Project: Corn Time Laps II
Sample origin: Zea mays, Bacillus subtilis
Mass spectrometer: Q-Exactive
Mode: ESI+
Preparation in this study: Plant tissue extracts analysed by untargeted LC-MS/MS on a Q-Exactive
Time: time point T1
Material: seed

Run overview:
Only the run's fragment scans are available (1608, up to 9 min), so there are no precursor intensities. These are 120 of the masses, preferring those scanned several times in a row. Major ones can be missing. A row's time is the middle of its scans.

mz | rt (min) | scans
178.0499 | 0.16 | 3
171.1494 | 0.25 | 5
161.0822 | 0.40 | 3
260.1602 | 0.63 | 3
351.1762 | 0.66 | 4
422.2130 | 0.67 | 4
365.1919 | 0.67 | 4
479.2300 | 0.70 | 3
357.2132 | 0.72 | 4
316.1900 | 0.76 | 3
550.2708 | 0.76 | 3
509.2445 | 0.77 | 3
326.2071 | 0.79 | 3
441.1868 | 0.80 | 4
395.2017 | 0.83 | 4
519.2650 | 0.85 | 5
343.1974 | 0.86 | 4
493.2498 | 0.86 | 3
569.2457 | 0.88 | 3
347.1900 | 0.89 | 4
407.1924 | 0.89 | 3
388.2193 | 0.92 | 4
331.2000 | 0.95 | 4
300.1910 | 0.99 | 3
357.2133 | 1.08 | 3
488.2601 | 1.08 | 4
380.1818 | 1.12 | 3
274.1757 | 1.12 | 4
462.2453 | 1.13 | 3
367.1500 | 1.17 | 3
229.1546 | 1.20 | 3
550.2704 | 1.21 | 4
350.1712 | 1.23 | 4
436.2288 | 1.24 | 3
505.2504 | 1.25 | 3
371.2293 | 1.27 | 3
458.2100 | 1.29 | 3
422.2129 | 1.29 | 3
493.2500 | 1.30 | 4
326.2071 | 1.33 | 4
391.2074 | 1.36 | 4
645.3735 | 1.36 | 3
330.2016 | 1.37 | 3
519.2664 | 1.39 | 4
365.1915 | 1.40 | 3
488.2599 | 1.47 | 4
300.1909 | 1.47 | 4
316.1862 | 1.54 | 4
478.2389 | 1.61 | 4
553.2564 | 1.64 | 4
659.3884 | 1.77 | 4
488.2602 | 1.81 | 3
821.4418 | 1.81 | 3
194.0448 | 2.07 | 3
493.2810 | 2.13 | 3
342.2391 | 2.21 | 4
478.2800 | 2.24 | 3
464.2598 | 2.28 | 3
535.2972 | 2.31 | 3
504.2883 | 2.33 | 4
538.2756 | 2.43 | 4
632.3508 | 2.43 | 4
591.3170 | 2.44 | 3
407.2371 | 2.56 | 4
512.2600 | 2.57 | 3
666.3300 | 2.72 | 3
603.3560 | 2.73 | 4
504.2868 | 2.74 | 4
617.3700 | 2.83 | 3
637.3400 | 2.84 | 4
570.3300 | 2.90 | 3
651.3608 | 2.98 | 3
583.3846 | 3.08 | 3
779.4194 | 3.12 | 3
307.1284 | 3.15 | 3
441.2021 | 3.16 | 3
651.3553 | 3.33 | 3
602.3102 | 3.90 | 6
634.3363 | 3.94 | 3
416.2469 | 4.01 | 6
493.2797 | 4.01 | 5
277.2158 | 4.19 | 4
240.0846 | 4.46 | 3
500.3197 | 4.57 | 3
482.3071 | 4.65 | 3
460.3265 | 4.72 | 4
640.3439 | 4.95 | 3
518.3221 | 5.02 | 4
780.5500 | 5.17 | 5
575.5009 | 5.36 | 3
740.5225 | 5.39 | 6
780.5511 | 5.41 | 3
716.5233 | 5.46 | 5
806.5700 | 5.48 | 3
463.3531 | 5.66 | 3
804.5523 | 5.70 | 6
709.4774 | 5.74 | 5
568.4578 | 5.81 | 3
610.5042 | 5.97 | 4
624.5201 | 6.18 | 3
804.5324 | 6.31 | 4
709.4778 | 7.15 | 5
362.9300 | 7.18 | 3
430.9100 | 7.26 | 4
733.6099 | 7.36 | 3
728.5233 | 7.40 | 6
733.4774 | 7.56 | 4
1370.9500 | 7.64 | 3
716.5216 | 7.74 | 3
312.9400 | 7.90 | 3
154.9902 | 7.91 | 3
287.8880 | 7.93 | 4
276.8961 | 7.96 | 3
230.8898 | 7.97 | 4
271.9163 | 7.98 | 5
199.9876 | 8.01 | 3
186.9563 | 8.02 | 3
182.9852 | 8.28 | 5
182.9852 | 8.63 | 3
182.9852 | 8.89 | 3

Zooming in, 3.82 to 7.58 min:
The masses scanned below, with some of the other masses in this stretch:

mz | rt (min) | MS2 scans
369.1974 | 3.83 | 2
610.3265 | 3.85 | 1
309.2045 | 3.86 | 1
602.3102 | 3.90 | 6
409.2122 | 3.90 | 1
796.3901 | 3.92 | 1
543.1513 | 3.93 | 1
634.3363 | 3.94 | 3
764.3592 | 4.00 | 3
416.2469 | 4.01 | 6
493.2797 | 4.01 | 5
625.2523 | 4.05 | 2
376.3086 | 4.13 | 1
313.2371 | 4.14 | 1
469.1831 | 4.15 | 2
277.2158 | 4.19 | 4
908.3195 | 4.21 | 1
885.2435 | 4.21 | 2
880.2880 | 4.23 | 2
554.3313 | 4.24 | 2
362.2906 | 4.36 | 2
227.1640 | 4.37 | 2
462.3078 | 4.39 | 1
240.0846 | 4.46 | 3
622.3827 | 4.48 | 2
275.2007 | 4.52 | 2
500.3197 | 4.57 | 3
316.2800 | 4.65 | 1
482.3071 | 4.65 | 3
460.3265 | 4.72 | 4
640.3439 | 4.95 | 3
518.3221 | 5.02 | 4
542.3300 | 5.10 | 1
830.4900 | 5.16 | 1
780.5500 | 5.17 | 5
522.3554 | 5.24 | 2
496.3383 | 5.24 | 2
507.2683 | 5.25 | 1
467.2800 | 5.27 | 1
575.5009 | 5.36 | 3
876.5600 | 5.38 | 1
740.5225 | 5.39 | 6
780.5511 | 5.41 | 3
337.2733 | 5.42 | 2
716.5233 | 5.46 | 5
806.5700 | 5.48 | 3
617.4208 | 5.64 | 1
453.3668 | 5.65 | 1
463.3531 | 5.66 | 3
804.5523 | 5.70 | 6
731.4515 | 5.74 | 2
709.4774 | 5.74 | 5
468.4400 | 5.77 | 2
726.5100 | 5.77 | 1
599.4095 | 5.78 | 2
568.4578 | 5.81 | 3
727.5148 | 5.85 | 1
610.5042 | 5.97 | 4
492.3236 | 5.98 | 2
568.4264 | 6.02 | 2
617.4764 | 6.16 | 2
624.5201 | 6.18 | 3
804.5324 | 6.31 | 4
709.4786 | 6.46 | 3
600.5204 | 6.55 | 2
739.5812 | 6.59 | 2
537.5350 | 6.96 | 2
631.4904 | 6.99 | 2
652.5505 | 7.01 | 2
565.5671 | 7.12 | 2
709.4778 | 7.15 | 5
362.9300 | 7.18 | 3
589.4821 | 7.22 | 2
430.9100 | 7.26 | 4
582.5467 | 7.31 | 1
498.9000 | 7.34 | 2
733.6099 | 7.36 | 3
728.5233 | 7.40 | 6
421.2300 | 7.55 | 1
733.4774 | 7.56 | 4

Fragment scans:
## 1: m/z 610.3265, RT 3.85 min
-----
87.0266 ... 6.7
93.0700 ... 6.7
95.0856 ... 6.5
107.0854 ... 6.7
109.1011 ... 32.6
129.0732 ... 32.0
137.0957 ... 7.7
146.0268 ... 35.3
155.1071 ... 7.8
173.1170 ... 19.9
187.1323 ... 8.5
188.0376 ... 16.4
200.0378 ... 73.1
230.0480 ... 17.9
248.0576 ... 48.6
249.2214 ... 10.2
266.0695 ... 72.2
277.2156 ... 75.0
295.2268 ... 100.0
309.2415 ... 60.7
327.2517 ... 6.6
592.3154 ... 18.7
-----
Precursor loses H2O to 592.3154. Low-mass fragments fit 155.1071 C9H15O2+, 109.1011 C8H13+, 107.0854 C8H11+, 95.0856 C7H11+, 93.0700 C7H9+. Candidate ion formulas, none certain: C28H52NO11S+ 0.42.

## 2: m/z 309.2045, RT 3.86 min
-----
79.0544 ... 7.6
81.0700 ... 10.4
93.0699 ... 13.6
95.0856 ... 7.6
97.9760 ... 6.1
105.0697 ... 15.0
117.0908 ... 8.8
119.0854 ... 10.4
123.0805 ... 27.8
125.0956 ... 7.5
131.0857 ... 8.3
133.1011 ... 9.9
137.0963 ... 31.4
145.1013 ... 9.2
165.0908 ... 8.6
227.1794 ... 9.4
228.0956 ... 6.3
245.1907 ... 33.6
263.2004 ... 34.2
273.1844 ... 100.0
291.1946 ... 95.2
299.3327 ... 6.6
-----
Ion formula C18H29O4+; adduct and structure open. (p = 1.00).
Peaks:
291.1946: C18H27O3+
273.1844: C18H25O2+
263.2004: C17H27O2+
245.1907: C17H25O+
227.1794: C17H23+
165.0908: C10H13O2+
145.1013: C11H13+
137.0963: C9H13O+
133.1011: C10H13+
131.0857: C10H11+
125.0956: C8H13O+
123.0805: C8H11O+
119.0854: C9H11+
117.0908: C6H13O2+
105.0697: C8H9+
95.0856: C7H11+
93.0699: C7H9+
81.0700: C6H9+
79.0544: C6H7+

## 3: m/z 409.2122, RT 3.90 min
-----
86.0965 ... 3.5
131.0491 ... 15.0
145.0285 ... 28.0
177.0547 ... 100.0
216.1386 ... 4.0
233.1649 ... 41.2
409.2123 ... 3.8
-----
C24H29N2O4+; most likely C24H28N2O4 as [M+H]+. No structure assigned. (p = 0.99). Likely class: Cinnamic acids and derivatives.
Structure candidates for C24H28N2O4 [M+H]+, most likely first:
0.17 COc1cc(C=CC(=O)NCCCCCNC(=O)C=Cc2ccccc2)ccc1O (in silico)
0.04 COc1cc(C=CC(=O)N(CCCCCN)C(=O)C=Cc2ccccc2)ccc1O (in silico)
0.79 something else
Peaks:
409.2123: C24H29N2O4+ precursor
233.1649: C14H21N2O+
216.1386: C14H18NO+
177.0547: C10H9O3+
145.0285: C9H5O2+
131.0491: C9H7O+

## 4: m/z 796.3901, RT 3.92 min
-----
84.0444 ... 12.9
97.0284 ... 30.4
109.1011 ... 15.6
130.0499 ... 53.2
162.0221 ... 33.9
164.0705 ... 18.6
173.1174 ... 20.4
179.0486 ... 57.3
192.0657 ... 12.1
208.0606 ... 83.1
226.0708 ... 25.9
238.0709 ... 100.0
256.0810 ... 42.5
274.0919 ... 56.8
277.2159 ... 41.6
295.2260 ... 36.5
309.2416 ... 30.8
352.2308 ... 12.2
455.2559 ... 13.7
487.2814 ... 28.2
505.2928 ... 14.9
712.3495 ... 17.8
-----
Low-mass fragments fit 130.0499 C5H8NO3+, 109.1011 C8H13+, 84.0444 C4H6NO+.

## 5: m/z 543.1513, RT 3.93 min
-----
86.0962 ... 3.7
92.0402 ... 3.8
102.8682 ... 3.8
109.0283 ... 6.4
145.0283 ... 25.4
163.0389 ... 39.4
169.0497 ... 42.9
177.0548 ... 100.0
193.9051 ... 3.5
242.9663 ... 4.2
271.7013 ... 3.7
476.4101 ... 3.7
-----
Ion formula C27H27O12+; adduct and structure open. (p = 0.99).
Peaks:
177.0548: C10H9O3+
169.0497: C8H9O4+
163.0389: C9H7O3+
145.0283: C9H5O2+
109.0283: C6H5O2+

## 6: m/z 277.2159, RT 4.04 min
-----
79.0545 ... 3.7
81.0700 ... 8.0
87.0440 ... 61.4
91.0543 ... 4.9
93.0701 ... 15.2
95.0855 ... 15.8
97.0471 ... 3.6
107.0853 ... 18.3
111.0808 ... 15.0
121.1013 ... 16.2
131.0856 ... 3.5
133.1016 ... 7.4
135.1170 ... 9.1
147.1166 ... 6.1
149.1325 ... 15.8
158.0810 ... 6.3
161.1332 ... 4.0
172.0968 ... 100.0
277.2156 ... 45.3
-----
Ion formula C18H29O2+; adduct and structure open. A better scan would help confirm this. (p = 0.98).
Peaks:
277.2156: C18H29O2+ precursor
149.1325: C11H17+
147.1166: C11H15+
135.1170: C10H15+
133.1016: C10H13+
121.1013: C9H13+
111.0808: C7H11O+
107.0853: C8H11+
95.0855: C7H11+
93.0701: C7H9+
91.0543: C7H7+
87.0440: C4H7O2+
81.0700: C6H9+

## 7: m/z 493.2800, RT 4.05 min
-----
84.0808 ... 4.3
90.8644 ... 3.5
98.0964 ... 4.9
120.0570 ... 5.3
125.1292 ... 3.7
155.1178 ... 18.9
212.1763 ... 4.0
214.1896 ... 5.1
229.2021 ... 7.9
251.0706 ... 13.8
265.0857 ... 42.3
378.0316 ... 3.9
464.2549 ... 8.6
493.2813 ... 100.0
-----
[M+H]+ of C28H36N4O4; a weak lead is O=C1C2c3cc(ccc3OC2c2ccc(O)cc2)C2CC(O)=NCCCN1CCCCNCCCN2 or something close to it. (p = 0.51).
Structure candidates for C28H36N4O4 [M+H]+, most likely first:
0.35 O=C1C2c3cc(ccc3OC2c2ccc(O)cc2)C2CC(O)=NCCCN1CCCCNCCCN2
0.12 O=C1CC2NCCCNCCCCN(CCCN1)C(=O)C=Cc1ccc(O)c(c1)Oc1ccc2cc1
0.11 O=C1CC2NCCCNCCCCN(CCCN1)C(=O)C1c3c(cccc32)OC1c1ccc(O)cc1
0.06 O=C1CC2NCCCCNCCCN(CCCN1)C(=O)C1c3cc2ccc3OC1c1ccc(O)cc1
0.36 something else
Peaks:
493.2813: C28H37N4O4+ precursor
464.2549: C27H34N3O4+
265.0857: C17H13O3+
251.0706: C16H11O3+
229.2021: C11H25N4O+
212.1763: C11H22N3O+
155.1178: C8H15N2O+
120.0570: C8H8O+•
98.0964: C6H12N+
84.0808: C5H10N+

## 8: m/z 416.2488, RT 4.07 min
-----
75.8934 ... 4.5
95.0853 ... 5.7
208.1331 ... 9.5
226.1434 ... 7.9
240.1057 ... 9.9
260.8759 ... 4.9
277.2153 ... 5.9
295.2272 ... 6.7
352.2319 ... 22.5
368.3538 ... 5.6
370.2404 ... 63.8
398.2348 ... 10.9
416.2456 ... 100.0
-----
Ion formula probably C21H38NO5S+. (p = 0.51).
Peaks:
416.2456: C21H38NO5S+ precursor
398.2348: C21H36NO4S+
370.2404: C20H36NO3S+
352.2319: C20H34NO2S+
295.2272: C18H31O3+
277.2153: C18H29O2+
240.1057: C12H18NO2S+
226.1434: C12H20NO3+
208.1331: C12H18NO2+
95.0853: C7H11+

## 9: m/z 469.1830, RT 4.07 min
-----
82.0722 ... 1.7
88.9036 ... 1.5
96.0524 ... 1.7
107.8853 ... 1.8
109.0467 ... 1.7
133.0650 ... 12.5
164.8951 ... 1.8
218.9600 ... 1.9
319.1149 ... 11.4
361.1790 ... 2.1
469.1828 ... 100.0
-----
Ion formula probably C24H30NaO8+. (p = 0.70).
Peaks:
469.1828: C24H30NaO8+ precursor
361.1790: C22H26NaO3+
319.1149: C15H20NaO6+
133.0650: C9H9O+

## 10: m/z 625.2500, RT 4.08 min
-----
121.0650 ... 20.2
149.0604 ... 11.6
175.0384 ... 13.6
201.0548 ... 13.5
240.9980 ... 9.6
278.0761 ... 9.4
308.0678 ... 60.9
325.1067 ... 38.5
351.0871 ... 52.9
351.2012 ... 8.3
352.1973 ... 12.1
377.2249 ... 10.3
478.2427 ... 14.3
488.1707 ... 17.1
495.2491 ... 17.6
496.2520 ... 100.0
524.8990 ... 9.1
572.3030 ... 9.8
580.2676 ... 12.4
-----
[M+H]+ of C36H36N2O8; a weak lead is Grossamide or its isomer, COc1cc(C2Oc3c(OC)cc(C=CC(=O)NCCc4ccc(O)cc4)cc3C2C(=O)NCCc2ccc(O)cc2)ccc1O or something close to it. A better scan would help confirm this. (p = 0.52).
Structure candidates for C36H36N2O8 [M+H]+, most likely first:
0.29 Grossamide or its isomer, COc1cc(C2Oc3c(OC)cc(C=CC(=O)NCCc4ccc(O)cc4)cc3C2C(=O)NCCc2ccc(O)cc2)ccc1O
0.71 something else
Peaks:
496.2520: C35H32N2O+•
488.1707: C28H26NO7+
478.2427: C35H30N2+•
351.0871: C20H15O6+
325.1067: C19H17O5+
308.0678: C18H12O5+•
240.9980: C9H5O8+
201.0548: C12H9O3+
175.0384: C10H7O3+
149.0604: C9H9O2+
121.0650: C8H9O+

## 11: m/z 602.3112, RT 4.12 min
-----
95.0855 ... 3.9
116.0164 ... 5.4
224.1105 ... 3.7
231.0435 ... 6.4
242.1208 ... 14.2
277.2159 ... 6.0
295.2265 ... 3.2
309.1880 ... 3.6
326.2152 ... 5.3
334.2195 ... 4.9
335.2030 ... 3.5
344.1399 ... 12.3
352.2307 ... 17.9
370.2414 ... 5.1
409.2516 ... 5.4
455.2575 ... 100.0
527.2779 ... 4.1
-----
Ion formula probably C28H48N3O9S+. A better scan would help confirm this. (p = 0.76).
Peaks:
527.2779: C26H43N2O7S+
455.2575: C23H39N2O5S+
409.2516: C22H37N2O3S+
344.1399: C15H24N2O5S+•
334.2195: C20H32NOS+
277.2159: C18H29O2+
242.1208: C12H20NO2S+
116.0164: C4H6NOS+

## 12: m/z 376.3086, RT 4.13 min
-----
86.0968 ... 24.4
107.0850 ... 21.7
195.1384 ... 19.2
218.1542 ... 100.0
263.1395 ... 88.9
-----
Low-mass fragments fit 107.0850 C8H11+, 86.0968 C5H12N+. Commonly read as 86.0968 (leucine or isoleucine immonium), though other structures fit.

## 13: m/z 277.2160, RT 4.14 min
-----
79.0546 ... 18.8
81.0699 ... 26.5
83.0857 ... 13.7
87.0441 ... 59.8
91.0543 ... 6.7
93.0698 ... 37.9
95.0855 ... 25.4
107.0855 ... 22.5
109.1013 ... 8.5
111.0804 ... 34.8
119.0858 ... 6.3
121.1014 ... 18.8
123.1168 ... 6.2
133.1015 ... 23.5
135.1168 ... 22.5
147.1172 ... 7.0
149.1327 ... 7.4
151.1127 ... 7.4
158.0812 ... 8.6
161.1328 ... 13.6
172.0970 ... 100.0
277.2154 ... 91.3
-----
Ion formula C18H29O2+; adduct and structure open. Possibly formed in the source. (p = 1.00).
Peaks:
277.2154: C18H29O2+ precursor
161.1328: C12H17+
151.1127: C10H15O+
149.1327: C11H17+
147.1172: C11H15+
135.1168: C10H15+
133.1015: C10H13+
123.1168: C9H15+
121.1014: C9H13+
119.0858: C9H11+
111.0804: C7H11O+
109.1013: C8H13+
107.0855: C8H11+
95.0855: C7H11+
93.0698: C7H9+
91.0543: C7H7+
87.0441: C4H7O2+
83.0857: C6H11+
81.0699: C6H9+
79.0546: C6H7+

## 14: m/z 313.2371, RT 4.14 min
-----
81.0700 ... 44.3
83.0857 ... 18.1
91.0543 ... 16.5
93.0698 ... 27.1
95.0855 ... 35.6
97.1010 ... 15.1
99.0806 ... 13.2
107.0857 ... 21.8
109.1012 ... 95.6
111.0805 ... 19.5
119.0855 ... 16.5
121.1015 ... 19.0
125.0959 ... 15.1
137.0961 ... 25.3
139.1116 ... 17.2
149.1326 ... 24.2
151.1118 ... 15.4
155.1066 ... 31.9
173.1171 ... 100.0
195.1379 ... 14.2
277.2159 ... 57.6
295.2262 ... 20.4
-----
A weak lead: FA 18:2;O2, C18H32O4, [M+H]+. (p = 0.60).
Peaks:
295.2262: C18H31O3+
277.2159: C18H29O2+
195.1379: C12H19O2+
173.1171: C9H17O3+
155.1066: C9H15O2+
151.1118: C10H15O+
149.1326: C11H17+
139.1116: C9H15O+
137.0961: C9H13O+
125.0959: C8H13O+
121.1015: C9H13+
119.0855: C9H11+
111.0805: C7H11O+
109.1012: C8H13+
107.0857: C8H11+
99.0806: C6H11O+
97.1010: C7H13+
95.0855: C7H11+
93.0698: C7H9+
91.0543: C7H7+
83.0857: C6H11+
81.0700: C6H9+

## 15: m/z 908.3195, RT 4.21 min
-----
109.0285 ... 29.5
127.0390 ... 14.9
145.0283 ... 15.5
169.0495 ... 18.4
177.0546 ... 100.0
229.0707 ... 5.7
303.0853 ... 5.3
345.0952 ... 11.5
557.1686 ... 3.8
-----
C42H54NO21+; most likely C42H50O21 as [M+NH4]+. No structure assigned. (p = 0.91). Likely class: Carboxylic acids and derivatives.
Peaks:
345.0952: C18H17O7+
303.0853: C16H15O6+
229.0707: C10H13O6+
177.0546: C10H9O3+
169.0495: C8H9O4+
145.0283: C9H5O2+
127.0390: C6H7O3+
109.0285: C6H5O2+

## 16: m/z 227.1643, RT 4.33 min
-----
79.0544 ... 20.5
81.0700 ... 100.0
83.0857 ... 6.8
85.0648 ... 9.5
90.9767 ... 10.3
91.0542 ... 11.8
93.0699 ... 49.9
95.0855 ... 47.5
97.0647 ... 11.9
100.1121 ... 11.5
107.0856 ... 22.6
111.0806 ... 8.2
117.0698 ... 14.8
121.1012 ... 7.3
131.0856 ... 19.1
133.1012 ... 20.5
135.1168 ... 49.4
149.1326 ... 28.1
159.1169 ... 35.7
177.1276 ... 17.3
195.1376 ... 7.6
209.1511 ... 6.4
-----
C13H23O3+; most likely C13H22O3 as [M+H]+. No structure assigned. (p = 0.93).
Peaks:
195.1376: C12H19O2+
177.1276: C12H17O+
159.1169: C12H15+
149.1326: C11H17+
135.1168: C10H15+
133.1012: C10H13+
131.0856: C10H11+
121.1012: C9H13+
117.0698: C9H9+
111.0806: C7H11O+
107.0856: C8H11+
97.0647: C6H9O+
95.0855: C7H11+
93.0699: C7H9+
91.0542: C7H7+
85.0648: C5H9O+
83.0857: C6H11+
81.0700: C6H9+
79.0544: C6H7+

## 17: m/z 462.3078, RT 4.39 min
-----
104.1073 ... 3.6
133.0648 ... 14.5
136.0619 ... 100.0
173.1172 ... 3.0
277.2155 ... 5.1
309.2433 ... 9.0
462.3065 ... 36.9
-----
Not annotated.

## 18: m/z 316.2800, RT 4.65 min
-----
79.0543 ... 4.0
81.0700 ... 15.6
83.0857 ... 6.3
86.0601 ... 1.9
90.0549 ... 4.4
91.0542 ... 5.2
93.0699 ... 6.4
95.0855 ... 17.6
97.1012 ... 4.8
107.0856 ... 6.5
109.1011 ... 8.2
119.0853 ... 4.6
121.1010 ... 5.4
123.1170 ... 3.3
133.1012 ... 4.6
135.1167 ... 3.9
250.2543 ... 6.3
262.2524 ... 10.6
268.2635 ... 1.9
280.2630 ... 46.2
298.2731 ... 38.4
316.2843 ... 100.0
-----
Low-mass fragments fit 109.1011 C8H13+, 107.0856 C8H11+, 97.1012 C7H13+, 95.0855 C7H11+, 93.0699 C7H9+, 91.0542 C7H7+, 90.0549 C3H8NO2+, 83.0857 C6H11+, 81.0700 C6H9+, 79.0543 C6H7+.

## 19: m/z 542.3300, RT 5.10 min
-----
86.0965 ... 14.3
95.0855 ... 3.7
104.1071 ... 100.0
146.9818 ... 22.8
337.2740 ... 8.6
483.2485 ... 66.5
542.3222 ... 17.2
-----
Low-mass fragments fit 104.1071 C5H14NO+, 86.0965 C5H12N+. Commonly read as 104.1071 (choline), though other structures fit.

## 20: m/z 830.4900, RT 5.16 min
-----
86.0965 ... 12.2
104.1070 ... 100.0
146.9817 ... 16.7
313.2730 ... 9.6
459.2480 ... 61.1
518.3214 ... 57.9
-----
Low-mass fragments fit 104.1070 C5H14NO+, 86.0965 C5H12N+. Commonly read as 104.1070 (choline), though other structures fit.

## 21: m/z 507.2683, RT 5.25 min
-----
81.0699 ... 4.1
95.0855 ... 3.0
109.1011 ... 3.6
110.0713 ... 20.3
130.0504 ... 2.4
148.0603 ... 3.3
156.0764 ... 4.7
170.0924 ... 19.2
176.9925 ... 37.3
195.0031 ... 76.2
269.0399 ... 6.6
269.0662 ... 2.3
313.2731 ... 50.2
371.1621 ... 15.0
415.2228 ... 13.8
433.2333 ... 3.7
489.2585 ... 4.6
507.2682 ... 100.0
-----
Probably LPG 16:0, C22H45O9P, as [M+Na]+. (p = 0.76).
Peaks:
507.2682: C22H45NaO9P+ precursor
489.2585: C22H43NaO8P+
313.2731: C19H37O3+
195.0031: C3H9NaO6P+
176.9925: C3H7NaO5P+
109.1011: C8H13+
81.0699: C6H9+

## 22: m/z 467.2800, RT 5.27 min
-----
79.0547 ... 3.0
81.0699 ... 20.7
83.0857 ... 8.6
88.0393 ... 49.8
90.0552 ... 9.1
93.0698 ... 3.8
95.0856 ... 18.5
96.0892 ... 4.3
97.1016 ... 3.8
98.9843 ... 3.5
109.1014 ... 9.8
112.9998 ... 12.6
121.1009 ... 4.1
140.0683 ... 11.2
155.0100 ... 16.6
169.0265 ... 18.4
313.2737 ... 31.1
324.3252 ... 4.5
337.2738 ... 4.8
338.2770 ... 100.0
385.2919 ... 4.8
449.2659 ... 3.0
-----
Ion formula probably C22H44O8P+. A better scan would help confirm this. Some main peaks are unassigned, so the spectrum may be mixed.

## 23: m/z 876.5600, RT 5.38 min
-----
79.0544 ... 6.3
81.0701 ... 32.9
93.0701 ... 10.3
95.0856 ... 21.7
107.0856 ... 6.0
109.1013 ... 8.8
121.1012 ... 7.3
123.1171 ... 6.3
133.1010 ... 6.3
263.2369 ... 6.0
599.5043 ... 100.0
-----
A weak lead: PI 36:4, C45H79O13P, [M+NH4]+. (p = 0.57).
Peaks:
599.5043: C39H67O4+
263.2369: C18H31O+
133.1010: C10H13+
123.1171: C9H15+
121.1012: C9H13+
109.1013: C8H13+
107.0856: C8H11+
95.0856: C7H11+
93.0701: C7H9+
81.0701: C6H9+
79.0544: C6H7+

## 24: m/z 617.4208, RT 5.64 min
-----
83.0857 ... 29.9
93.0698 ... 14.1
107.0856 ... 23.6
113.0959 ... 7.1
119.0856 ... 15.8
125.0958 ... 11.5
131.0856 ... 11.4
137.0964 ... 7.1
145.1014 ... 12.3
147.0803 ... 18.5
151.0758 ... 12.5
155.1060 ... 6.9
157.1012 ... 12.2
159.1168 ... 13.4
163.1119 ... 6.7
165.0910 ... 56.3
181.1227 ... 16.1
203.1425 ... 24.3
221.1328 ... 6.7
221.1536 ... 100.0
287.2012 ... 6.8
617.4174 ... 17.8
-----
C40H57O5+; most likely C40H56O5 as [M+H]+. No structure assigned. (p = 0.88). Likely class: Prenol lipids.
Peaks:
617.4174: C40H57O5+ precursor
287.2012: C19H27O2+
221.1536: C14H21O2+
221.1328: C17H17+
203.1425: C14H19O+
181.1227: C11H17O2+
165.0910: C10H13O2+
163.1119: C11H15O+
159.1168: C12H15+
157.1012: C12H13+
155.1060: C9H15O2+
151.0758: C9H11O2+
147.0803: C10H11O+
145.1014: C11H13+
137.0964: C9H13O+
131.0856: C10H11+
125.0958: C8H13O+
119.0856: C9H11+
113.0959: C7H13O+
107.0856: C8H11+
93.0698: C7H9+
83.0857: C6H11+

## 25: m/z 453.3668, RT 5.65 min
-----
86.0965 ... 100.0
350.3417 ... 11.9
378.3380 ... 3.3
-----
Ion formula probably C26H49N2O4+. (p = 0.83). Likely class: Carboxylic acids and derivatives.
Structure candidates for C26H48N2O4 [M+H]+, most likely first:
0.10 CCCCCCCCC=CCCCCCCCC(=O)NC(C(=O)NCC(=O)O)C(C)CC (in silico)
0.90 something else
Peaks:
350.3417: C23H44NO+
86.0965: C5H12N+

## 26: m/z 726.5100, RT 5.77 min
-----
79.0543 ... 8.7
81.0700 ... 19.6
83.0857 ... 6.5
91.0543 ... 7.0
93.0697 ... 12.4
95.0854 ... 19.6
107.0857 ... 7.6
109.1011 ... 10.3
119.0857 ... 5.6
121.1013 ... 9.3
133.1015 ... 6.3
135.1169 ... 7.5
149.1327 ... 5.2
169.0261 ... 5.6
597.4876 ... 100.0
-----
[M+NH4]+ of C40H69O8P; a weak lead is CCC=CCC=CCC=CCCCCCCCC(=O)OC(COC(=O)CCCCCCCC=CCC=CCCCCC)COP(=O)(O)OC or something close to it. (p = 0.66). Likely class: Glycerophospholipids.
Peaks:
169.0261: C4H10O5P+
149.1327: C11H17+
135.1169: C10H15+
133.1015: C10H13+
121.1013: C9H13+
119.0857: C9H11+
109.1011: C8H13+
107.0857: C8H11+
95.0854: C7H11+
93.0697: C7H9+
91.0543: C7H7+
83.0857: C6H11+
81.0700: C6H9+
79.0543: C6H7+

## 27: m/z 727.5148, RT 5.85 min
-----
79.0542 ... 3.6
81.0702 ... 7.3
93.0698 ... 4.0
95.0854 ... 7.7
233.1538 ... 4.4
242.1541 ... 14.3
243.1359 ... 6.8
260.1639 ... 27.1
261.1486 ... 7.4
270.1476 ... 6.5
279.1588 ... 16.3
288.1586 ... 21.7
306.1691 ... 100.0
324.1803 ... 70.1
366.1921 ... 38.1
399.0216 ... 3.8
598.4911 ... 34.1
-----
Low-mass fragments fit 95.0854 C7H11+, 81.0702 C6H9+.

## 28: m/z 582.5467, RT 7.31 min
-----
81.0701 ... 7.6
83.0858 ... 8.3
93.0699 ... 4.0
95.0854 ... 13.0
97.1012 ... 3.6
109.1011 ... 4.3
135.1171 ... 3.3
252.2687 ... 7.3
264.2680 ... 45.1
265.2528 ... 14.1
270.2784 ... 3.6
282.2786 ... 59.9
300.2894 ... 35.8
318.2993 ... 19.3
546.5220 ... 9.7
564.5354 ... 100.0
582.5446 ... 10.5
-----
A weak lead: Cer 36:1;O3, C36H71NO4, [M+H]+. (p = 0.55).
Peaks:
582.5446: C36H72NO4+ precursor
564.5354: C36H70NO3+
546.5220: C36H68NO2+
318.2993: C18H40NO3+
300.2894: C18H38NO2+
282.2786: C18H36NO+
265.2528: C18H33O+
264.2680: C18H34N+
252.2687: C17H34N+
109.1011: C8H13+
95.0854: C7H11+
83.0858: C6H11+
81.0701: C6H9+

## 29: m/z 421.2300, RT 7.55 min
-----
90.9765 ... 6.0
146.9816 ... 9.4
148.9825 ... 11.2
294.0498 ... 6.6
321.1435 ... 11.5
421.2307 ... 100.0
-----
Tentatively Tri(butoxyethyl)phosphate, CCCCOCCOP(=O)(OCCOCCCC)OCCOCCCC (C18H39O7P, [M+Na]+).

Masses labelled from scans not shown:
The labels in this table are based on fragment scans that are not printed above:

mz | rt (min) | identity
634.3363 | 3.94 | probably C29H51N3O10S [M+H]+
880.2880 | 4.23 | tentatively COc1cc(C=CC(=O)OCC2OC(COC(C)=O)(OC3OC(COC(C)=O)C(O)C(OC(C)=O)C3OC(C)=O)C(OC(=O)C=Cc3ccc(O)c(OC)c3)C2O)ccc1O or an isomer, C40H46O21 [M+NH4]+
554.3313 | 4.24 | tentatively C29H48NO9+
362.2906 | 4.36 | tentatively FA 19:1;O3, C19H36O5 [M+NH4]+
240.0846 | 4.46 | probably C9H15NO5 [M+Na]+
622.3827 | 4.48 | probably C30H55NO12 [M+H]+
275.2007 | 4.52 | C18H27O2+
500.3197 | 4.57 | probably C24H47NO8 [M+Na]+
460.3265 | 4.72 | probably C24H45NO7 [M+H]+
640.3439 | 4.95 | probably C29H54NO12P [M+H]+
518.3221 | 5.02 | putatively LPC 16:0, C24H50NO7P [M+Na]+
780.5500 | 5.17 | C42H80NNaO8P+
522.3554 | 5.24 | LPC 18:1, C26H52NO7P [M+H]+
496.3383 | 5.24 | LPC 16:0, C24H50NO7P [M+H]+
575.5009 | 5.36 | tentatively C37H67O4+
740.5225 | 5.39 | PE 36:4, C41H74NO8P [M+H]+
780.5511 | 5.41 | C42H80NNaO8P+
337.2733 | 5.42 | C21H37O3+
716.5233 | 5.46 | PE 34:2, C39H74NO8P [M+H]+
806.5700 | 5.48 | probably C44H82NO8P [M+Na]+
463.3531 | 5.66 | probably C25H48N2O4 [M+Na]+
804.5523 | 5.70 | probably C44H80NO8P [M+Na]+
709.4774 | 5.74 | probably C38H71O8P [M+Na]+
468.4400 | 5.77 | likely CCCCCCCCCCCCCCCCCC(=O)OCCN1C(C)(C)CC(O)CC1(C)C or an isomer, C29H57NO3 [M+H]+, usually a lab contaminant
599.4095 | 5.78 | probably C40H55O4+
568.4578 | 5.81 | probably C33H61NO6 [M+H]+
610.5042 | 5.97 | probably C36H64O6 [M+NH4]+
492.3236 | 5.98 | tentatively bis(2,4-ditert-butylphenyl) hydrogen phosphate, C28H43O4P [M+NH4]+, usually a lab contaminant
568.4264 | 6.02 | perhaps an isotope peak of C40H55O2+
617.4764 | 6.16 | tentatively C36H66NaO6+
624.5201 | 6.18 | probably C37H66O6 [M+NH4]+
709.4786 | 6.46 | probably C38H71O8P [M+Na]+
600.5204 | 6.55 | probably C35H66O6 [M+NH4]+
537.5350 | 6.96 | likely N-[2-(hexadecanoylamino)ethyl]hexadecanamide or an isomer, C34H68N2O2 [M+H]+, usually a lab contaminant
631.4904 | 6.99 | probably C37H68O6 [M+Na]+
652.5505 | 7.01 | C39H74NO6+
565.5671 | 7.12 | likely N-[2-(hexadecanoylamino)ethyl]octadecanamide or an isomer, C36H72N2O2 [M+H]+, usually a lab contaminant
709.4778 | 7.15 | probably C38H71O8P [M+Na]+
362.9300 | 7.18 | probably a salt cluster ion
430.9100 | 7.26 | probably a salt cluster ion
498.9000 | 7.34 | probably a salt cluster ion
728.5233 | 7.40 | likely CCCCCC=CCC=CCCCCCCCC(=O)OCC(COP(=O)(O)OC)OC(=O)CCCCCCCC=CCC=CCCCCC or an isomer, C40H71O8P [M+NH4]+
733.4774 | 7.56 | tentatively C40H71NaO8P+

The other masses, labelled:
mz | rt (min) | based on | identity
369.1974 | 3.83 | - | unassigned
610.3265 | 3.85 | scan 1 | unassigned
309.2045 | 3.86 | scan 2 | C18H29O4+
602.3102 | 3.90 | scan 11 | tentatively C28H48N3O9S+
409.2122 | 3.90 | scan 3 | probably C24H28N2O4 [M+H]+
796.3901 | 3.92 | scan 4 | unassigned
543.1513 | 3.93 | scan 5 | C27H27O12+
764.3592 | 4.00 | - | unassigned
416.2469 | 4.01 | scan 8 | tentatively C21H38NO5S+
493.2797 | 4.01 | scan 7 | tentatively O=C1C2c3cc(ccc3OC2c2ccc(O)cc2)C2CC(O)=NCCCN1CCCCNCCCN2 or an isomer, C28H36N4O4 [M+H]+
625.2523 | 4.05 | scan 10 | tentatively Grossamide or its isomer, C36H36N2O8 [M+H]+
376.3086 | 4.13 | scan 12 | unassigned
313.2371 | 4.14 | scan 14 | tentatively FA 18:2;O2, C18H32O4 [M+H]+
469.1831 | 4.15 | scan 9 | tentatively C24H30NaO8+
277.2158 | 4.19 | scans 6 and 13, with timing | probably [M+H-2H2O]+ of the molecule that gives 313.2371 (tentatively FA 18:2;O2)
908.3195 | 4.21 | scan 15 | probably C42H50O21 [M+NH4]+
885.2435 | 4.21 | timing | probably [M+Na]+ of the molecule that gives 880.2880 (C40H46O21)
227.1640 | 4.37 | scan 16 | probably C13H22O3 [M+H]+
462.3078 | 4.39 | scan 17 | unassigned
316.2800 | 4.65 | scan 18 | unassigned
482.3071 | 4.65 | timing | probably [M+Na]+ of the molecule that gives 460.3265 (C24H45NO7)
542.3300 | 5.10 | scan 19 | unassigned
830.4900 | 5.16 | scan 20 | unassigned
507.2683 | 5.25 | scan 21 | likely LPG 16:0, C22H45O9P [M+Na]+
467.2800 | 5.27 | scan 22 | tentatively C22H44O8P+ (the spectrum may be mixed)
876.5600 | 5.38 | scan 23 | tentatively PI 36:4, C45H79O13P [M+NH4]+
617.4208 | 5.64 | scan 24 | probably C40H56O5 [M+H]+
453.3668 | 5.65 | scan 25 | tentatively C26H49N2O4+
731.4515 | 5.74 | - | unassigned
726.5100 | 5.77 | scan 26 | tentatively CCC=CCC=CCC=CCCCCCCCC(=O)OC(COC(=O)CCCCCCCC=CCC=CCCCCC)COP(=O)(O)OC or an isomer, C40H69O8P [M+NH4]+
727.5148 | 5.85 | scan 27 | unassigned
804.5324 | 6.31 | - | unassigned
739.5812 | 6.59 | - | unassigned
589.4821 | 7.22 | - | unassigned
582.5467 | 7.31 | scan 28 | tentatively Cer 36:1;O3, C36H71NO4 [M+H]+
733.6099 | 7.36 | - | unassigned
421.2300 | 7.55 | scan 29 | tentatively Tri(butoxyethyl)phosphate, C18H39O7P [M+Na]+, usually a lab contaminant

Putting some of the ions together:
- At 4.14 min, 2 masses probably come from one molecule, tentatively FA 18:2;O2 (C18H32O4): 313.2371 [M+H]+ and 277.2158 [M+H-2H2O]+.
- At 4.23 min, 2 masses probably come from one molecule, tentatively COc1cc(C=CC(=O)OCC2OC(COC(C)=O)(OC3OC(COC(C)=O)C(O)C(OC(C)=O)C3OC(C)=O)C(OC(=O)C=Cc3ccc(O)c(OC)c3)C2O)ccc1O or an isomer (C40H46O21): 880.2880 [M+NH4]+ and 885.2435 [M+Na]+.
- At 4.72 min, 2 masses probably come from one molecule, C24H45NO7: 460.3265 [M+H]+ and 482.3071 [M+Na]+.